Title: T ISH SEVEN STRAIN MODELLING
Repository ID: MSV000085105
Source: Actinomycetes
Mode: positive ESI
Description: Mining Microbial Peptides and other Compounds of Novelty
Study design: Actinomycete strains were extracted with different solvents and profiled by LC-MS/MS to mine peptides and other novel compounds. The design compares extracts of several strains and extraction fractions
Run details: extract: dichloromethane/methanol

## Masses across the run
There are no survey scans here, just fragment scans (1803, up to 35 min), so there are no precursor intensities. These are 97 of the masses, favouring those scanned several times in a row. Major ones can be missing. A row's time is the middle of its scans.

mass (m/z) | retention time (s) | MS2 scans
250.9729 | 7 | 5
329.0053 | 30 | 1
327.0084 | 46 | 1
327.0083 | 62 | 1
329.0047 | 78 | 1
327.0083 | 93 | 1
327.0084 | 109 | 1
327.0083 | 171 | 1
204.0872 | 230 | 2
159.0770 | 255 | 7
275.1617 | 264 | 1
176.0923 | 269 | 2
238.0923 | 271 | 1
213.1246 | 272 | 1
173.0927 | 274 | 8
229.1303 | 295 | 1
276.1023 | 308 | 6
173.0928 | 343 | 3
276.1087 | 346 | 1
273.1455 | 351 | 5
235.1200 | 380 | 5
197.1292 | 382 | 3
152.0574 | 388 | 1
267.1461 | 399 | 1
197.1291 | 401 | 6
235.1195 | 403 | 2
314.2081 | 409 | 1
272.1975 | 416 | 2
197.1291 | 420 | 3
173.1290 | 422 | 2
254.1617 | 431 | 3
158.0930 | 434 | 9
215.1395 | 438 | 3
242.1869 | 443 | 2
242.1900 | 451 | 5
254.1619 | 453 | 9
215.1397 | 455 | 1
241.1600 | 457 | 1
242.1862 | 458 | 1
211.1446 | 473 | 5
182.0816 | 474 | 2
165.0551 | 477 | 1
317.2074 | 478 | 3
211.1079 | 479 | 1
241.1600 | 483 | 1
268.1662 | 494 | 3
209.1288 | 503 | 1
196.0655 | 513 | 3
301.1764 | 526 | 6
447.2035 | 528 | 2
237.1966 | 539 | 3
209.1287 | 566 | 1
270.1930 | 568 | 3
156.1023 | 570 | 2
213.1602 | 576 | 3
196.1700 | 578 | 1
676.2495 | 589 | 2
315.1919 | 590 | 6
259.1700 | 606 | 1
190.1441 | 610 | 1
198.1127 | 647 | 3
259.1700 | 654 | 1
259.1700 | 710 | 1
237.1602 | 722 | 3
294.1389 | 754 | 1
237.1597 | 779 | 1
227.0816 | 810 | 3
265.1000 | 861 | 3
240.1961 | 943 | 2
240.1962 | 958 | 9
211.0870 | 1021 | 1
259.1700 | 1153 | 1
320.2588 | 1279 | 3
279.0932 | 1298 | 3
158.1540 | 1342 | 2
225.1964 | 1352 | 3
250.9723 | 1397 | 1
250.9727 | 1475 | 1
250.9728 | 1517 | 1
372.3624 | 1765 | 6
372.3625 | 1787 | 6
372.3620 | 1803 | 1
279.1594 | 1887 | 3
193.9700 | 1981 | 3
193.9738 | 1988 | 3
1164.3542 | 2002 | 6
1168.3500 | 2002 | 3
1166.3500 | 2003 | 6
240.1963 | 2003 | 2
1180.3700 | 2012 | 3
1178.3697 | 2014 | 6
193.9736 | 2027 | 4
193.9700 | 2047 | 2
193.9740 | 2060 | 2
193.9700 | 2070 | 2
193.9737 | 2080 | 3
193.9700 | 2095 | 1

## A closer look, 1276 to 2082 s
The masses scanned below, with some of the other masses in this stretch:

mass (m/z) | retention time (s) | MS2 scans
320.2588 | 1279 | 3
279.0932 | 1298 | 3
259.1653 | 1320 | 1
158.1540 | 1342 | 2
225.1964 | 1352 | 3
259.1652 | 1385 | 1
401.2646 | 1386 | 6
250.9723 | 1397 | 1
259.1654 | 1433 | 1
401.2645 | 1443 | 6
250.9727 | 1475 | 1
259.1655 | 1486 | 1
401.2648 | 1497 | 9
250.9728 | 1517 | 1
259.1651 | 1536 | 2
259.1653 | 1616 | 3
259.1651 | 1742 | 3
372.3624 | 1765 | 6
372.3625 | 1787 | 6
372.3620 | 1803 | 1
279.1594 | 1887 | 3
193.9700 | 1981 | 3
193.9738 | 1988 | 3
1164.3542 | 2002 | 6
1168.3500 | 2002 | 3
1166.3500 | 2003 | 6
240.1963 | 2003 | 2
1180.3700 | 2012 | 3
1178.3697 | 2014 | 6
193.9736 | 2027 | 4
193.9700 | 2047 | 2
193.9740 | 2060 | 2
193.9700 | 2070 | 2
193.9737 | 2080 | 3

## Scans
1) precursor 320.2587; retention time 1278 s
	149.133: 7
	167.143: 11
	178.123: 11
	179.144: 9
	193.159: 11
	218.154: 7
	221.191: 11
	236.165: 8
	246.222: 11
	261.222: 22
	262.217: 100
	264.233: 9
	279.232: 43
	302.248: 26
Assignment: The ion is C20H34NO2+. Estimated probability 0.99.
Peaks:
- 302.248 C20H32NO+ (H2O lost)
- 279.232 C18H31O2+ (C2H3N lost)
- 264.233 C17H30NO+ (C3H4O lost)
- 262.217 C17H28NO+ (C3H6O lost)
- 261.222 C18H29O+ (C2H5NO lost)
- 246.222 C17H28N+ (C3H6O2 lost)
- 236.165 C14H22NO2+ (C6H12 lost)
- 221.191 C15H25O+ (C5H9NO lost)
- 218.154 C14H20NO+
- 193.159 C13H21O+
- 179.144 C12H19O+
- 178.123 C11H16NO+
- 167.143 C11H19O+
- 149.133 C11H17+

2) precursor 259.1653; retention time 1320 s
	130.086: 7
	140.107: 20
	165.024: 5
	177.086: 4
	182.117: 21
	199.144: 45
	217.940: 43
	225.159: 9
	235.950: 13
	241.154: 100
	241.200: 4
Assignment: Likely formula C12H22N2O4 ([M+H]+, ion C12H23N2O4+). Estimated probability 0.83.
Peaks:
- 241.154 C12H21N2O3+ (H2O lost)
- 199.144 C10H19N2O2+ (C2H4O2 lost)
- 177.086 C6H13N2O4+ (C6H10 lost)
- 130.086 C6H12NO2+

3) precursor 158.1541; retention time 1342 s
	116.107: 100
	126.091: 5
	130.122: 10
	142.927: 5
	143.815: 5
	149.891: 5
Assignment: Likely formula C9H19NO ([M+H]+, ion C9H20NO+). Estimated probability 0.89.
Peaks:
- 130.122 C7H16NO+ (C2H4 lost)
- 116.107 C6H14NO+ (C3H6 lost)

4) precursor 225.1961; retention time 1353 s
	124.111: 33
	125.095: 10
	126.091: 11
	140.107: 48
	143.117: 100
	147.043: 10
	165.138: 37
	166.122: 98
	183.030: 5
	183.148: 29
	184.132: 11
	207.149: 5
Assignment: Likely formula C13H24N2O ([M+H]+, ion C13H25N2O+). Estimated probability 0.86.
Peaks:
- 183.148 C10H19N2O+ (C3H6 lost)
- 166.122 C10H16NO+ (C3H9N lost)
- 165.138 C10H17N2+ (C3H8O lost)
- 143.117 C7H15N2O+ (C6H10 lost)
- 126.091 C7H12NO+ (C6H13N lost)
- 125.095 C8H13O+
- 124.111 C8H14N+
Chance of each structure for C13H24N2O [M+H]+:
- Dicyclohexylurea, O=C(NC1CCCCC1)NC1CCCCC1, p=38%
- something else, p=62%

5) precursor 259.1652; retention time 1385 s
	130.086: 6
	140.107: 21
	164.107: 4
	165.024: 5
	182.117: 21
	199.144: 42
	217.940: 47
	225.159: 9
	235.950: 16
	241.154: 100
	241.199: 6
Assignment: Likely formula C12H22N2O4 ([M+H]+, ion C12H23N2O4+). Estimated probability 0.83.
Peaks:
- 241.154 C12H21N2O3+ (H2O lost)
- 199.144 C10H19N2O2+ (C2H4O2 lost)
- 164.107 C10H14NO+
- 130.086 C6H12NO2+

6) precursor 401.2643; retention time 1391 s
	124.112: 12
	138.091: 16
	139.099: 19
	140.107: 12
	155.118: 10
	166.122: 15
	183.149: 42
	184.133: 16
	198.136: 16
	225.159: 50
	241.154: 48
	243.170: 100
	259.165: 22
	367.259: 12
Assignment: Likely formula C20H36N2O6 ([M+H]+, ion C20H37N2O6+). Estimated probability 0.76.
Peaks:
- 259.165 C12H23N2O4+
- 243.170 C12H23N2O3+
- 241.154 C12H21N2O3+
- 225.159 C12H21N2O2+
- 184.133 C10H18NO2+
- 183.149 C10H19N2O+
- 166.122 C10H16NO+
- 155.118 C8H15N2O+
- 138.091 C8H12NO+
- 124.112 C8H14N+

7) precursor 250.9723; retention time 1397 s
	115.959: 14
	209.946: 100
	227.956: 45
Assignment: Reads as inorganic or metal-containing ion. Estimated probability 0.80.

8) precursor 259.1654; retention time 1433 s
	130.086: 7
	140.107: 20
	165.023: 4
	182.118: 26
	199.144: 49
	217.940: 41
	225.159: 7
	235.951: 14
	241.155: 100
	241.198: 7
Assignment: Likely formula C12H22N2O4 ([M+H]+, ion C12H23N2O4+). Estimated probability 0.83.
Peaks:
- 241.155 C12H21N2O3+ (H2O lost)
- 199.144 C10H19N2O2+ (C2H4O2 lost)
- 130.086 C6H12NO2+

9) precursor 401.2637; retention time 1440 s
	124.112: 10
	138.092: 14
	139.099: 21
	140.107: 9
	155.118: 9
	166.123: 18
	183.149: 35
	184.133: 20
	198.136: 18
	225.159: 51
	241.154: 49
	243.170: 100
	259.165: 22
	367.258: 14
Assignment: Likely formula C20H36N2O6 ([M+H]+, ion C20H37N2O6+). Estimated probability 0.76.
Peaks:
- 259.165 C12H23N2O4+
- 243.170 C12H23N2O3+
- 241.154 C12H21N2O3+
- 225.159 C12H21N2O2+
- 184.133 C10H18NO2+
- 183.149 C10H19N2O+
- 166.123 C10H16NO+
- 155.118 C8H15N2O+
- 138.092 C8H12NO+
- 124.112 C8H14N+

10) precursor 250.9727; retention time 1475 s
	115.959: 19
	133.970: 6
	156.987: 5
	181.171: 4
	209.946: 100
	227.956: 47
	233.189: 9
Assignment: Reads as inorganic or metal-containing ion. Estimated probability 0.80.

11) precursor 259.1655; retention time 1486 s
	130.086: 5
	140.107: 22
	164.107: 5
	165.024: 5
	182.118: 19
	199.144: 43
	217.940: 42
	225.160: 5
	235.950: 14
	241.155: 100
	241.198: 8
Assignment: Likely formula C12H22N2O4 ([M+H]+, ion C12H23N2O4+). Estimated probability 0.83.
Peaks:
- 241.155 C12H21N2O3+ (H2O lost)
- 199.144 C10H19N2O2+ (C2H4O2 lost)
- 164.107 C10H14NO+
- 130.086 C6H12NO2+

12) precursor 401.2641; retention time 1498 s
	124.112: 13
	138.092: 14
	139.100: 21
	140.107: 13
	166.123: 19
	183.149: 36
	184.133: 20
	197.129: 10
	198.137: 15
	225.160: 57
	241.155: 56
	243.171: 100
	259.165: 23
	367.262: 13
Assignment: Likely formula C20H36N2O6 ([M+H]+, ion C20H37N2O6+). Estimated probability 0.76.
Peaks:
- 259.165 C12H23N2O4+
- 243.171 C12H23N2O3+
- 241.155 C12H21N2O3+
- 225.160 C12H21N2O2+
- 197.129 C10H17N2O2+
- 184.133 C10H18NO2+
- 183.149 C10H19N2O+
- 166.123 C10H16NO+
- 138.092 C8H12NO+
- 124.112 C8H14N+

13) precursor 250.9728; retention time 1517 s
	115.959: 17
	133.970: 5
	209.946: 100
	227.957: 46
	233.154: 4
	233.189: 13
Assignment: Reads as inorganic or metal-containing ion. Estimated probability 0.80.

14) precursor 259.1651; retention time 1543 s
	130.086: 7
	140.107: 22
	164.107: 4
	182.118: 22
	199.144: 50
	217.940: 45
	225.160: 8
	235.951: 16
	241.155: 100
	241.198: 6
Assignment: Likely formula C12H22N2O4 ([M+H]+, ion C12H23N2O4+). Estimated probability 0.83.
Peaks:
- 241.155 C12H21N2O3+ (H2O lost)
- 199.144 C10H19N2O2+ (C2H4O2 lost)
- 164.107 C10H14NO+
- 130.086 C6H12NO2+

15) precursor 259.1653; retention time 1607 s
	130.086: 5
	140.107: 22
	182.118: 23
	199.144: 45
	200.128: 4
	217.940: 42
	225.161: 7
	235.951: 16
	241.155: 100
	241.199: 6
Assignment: Likely formula C12H22N2O4 ([M+H]+, ion C12H23N2O4+). Estimated probability 0.83.
Peaks:
- 241.155 C12H21N2O3+ (H2O lost)
- 200.128 C10H18NO3+ (C2H5NO lost)
- 199.144 C10H19N2O2+ (C2H4O2 lost)
- 130.086 C6H12NO2+

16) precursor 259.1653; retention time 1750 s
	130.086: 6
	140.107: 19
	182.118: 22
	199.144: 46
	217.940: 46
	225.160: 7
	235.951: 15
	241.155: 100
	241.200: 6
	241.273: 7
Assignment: The ion is C12H23N2O4+. Estimated probability 0.99.
Peaks:
- 241.155 C12H21N2O3+ (H2O lost)
- 199.144 C10H19N2O2+ (C2H4O2 lost)
- 130.086 C6H12NO2+

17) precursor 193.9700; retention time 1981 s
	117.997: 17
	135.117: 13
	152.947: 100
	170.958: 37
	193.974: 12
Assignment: Reads as inorganic or metal-containing ion. Estimated probability 0.80.

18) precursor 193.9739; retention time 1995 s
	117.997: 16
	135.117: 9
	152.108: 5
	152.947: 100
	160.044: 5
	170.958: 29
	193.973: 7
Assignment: Reads as inorganic or metal-containing ion. Estimated probability 0.80.

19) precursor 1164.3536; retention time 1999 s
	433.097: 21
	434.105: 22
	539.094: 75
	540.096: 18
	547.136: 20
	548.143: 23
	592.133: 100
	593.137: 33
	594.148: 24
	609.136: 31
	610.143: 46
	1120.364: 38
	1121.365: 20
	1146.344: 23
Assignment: Neutral losses: H2O to 1146.344, CO2 to 1120.364. No confident formula. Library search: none.

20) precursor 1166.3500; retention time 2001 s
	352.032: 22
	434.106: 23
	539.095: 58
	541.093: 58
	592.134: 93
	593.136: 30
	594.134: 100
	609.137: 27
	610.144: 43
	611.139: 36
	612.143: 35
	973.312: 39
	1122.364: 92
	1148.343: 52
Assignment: Neutral losses: H2O to 1148.343, CO2 to 1122.364. No confident formula. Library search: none.

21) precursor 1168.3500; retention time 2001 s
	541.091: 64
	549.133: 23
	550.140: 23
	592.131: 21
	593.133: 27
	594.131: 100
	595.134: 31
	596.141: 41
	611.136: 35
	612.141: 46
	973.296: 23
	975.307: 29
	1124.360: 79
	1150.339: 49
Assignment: Neutral losses: H2O to 1150.339, CO2 to 1124.360. No confident formula. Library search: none.

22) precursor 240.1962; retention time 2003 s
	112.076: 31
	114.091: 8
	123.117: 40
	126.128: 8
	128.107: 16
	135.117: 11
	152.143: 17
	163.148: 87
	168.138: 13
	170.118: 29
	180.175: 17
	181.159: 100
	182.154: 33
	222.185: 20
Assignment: The ion is C14H26NO2+. Estimated probability 0.95.
Peaks:
- 222.185 C14H24NO+ (H2O lost)
- 182.154 C11H20NO+ (C3H6O lost)
- 181.159 C12H21O+ (C2H5NO lost)
- 180.175 C12H22N+ (C2H4O2 lost)
- 170.118 C9H16NO2+ (C5H10 lost)
- 168.138 C10H18NO+ (C4H8O lost)
- 163.148 C12H19+ (C2H7NO2 lost)
- 152.143 C10H18N+ (C4H8O2 lost)
- 135.117 C10H15+
- 128.107 C7H14NO+
- 126.128 C8H16N+
- 123.117 C9H15+
- 114.091 C6H12NO+
- 112.076 C6H10NO+

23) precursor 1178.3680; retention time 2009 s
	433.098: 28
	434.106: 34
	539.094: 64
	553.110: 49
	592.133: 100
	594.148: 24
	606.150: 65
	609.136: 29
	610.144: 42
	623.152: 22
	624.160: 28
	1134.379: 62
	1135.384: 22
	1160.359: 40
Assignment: Neutral losses: H2O to 1160.359, CO2 to 1134.379. No confident formula. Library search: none.

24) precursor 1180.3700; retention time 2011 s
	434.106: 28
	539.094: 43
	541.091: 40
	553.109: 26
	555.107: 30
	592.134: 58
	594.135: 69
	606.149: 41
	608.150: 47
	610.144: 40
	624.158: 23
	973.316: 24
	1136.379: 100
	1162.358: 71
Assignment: Neutral losses: H2O to 1162.358, CO2 to 1136.379. No confident formula. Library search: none.

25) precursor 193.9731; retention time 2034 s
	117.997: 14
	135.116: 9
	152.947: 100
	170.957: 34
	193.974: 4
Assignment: Reads as inorganic or metal-containing ion. Estimated probability 0.80.

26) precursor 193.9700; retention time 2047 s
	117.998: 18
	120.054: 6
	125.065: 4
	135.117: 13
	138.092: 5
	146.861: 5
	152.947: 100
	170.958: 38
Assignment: Reads as inorganic or metal-containing ion. Estimated probability 0.80.

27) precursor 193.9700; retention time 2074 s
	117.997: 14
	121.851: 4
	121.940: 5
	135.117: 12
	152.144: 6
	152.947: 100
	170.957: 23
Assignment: Reads as inorganic or metal-containing ion. Estimated probability 0.80.

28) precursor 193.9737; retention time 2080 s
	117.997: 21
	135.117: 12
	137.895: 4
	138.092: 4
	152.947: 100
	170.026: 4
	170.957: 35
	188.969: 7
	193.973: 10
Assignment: Reads as inorganic or metal-containing ion. Estimated probability 0.80.

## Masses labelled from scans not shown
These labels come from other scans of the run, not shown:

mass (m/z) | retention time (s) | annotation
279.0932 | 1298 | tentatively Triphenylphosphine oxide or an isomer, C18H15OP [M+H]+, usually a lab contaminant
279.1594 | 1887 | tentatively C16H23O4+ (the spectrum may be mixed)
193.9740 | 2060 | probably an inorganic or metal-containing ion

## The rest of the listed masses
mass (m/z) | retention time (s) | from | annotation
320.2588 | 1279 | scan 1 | C20H34NO2+
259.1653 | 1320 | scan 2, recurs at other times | probably C12H22N2O4 [M+H]+ (perhaps background, or a peak's tail)
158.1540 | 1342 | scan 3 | probably C9H19NO [M+H]+
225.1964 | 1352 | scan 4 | probably C13H24N2O [M+H]+
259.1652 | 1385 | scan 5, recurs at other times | probably C12H22N2O4 [M+H]+ (perhaps background, or a peak's tail)
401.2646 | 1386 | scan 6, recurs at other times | probably C20H36N2O6 [M+H]+ (perhaps background, or a peak's tail)
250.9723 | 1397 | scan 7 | probably an inorganic or metal-containing ion
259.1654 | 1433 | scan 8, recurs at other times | probably C12H22N2O4 [M+H]+ (perhaps background, or a peak's tail)
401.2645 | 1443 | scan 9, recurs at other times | probably C20H36N2O6 [M+H]+ (perhaps background, or a peak's tail)
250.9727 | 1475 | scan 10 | probably an inorganic or metal-containing ion
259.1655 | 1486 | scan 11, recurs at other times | probably C12H22N2O4 [M+H]+ (perhaps background, or a peak's tail)
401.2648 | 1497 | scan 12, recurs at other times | probably C20H36N2O6 [M+H]+ (perhaps background, or a peak's tail)
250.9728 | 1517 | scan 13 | probably an inorganic or metal-containing ion
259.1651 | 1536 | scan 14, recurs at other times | probably C12H22N2O4 [M+H]+ (perhaps background, or a peak's tail)
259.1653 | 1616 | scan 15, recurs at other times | probably C12H22N2O4 [M+H]+ (perhaps background, or a peak's tail)
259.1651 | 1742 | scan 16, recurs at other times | C12H23N2O4+ (perhaps background, or a peak's tail)
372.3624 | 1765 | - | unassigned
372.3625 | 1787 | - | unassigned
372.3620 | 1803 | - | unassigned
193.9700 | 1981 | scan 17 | probably an inorganic or metal-containing ion
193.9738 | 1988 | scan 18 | probably an inorganic or metal-containing ion
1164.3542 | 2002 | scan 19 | unassigned
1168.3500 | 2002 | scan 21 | unassigned
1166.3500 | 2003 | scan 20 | unassigned
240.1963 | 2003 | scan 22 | C14H26NO2+
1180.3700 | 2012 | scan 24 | unassigned
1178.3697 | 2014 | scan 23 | unassigned
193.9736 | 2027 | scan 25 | probably an inorganic or metal-containing ion
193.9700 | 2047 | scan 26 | probably an inorganic or metal-containing ion
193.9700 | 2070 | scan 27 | probably an inorganic or metal-containing ion
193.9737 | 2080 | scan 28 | probably an inorganic or metal-containing ion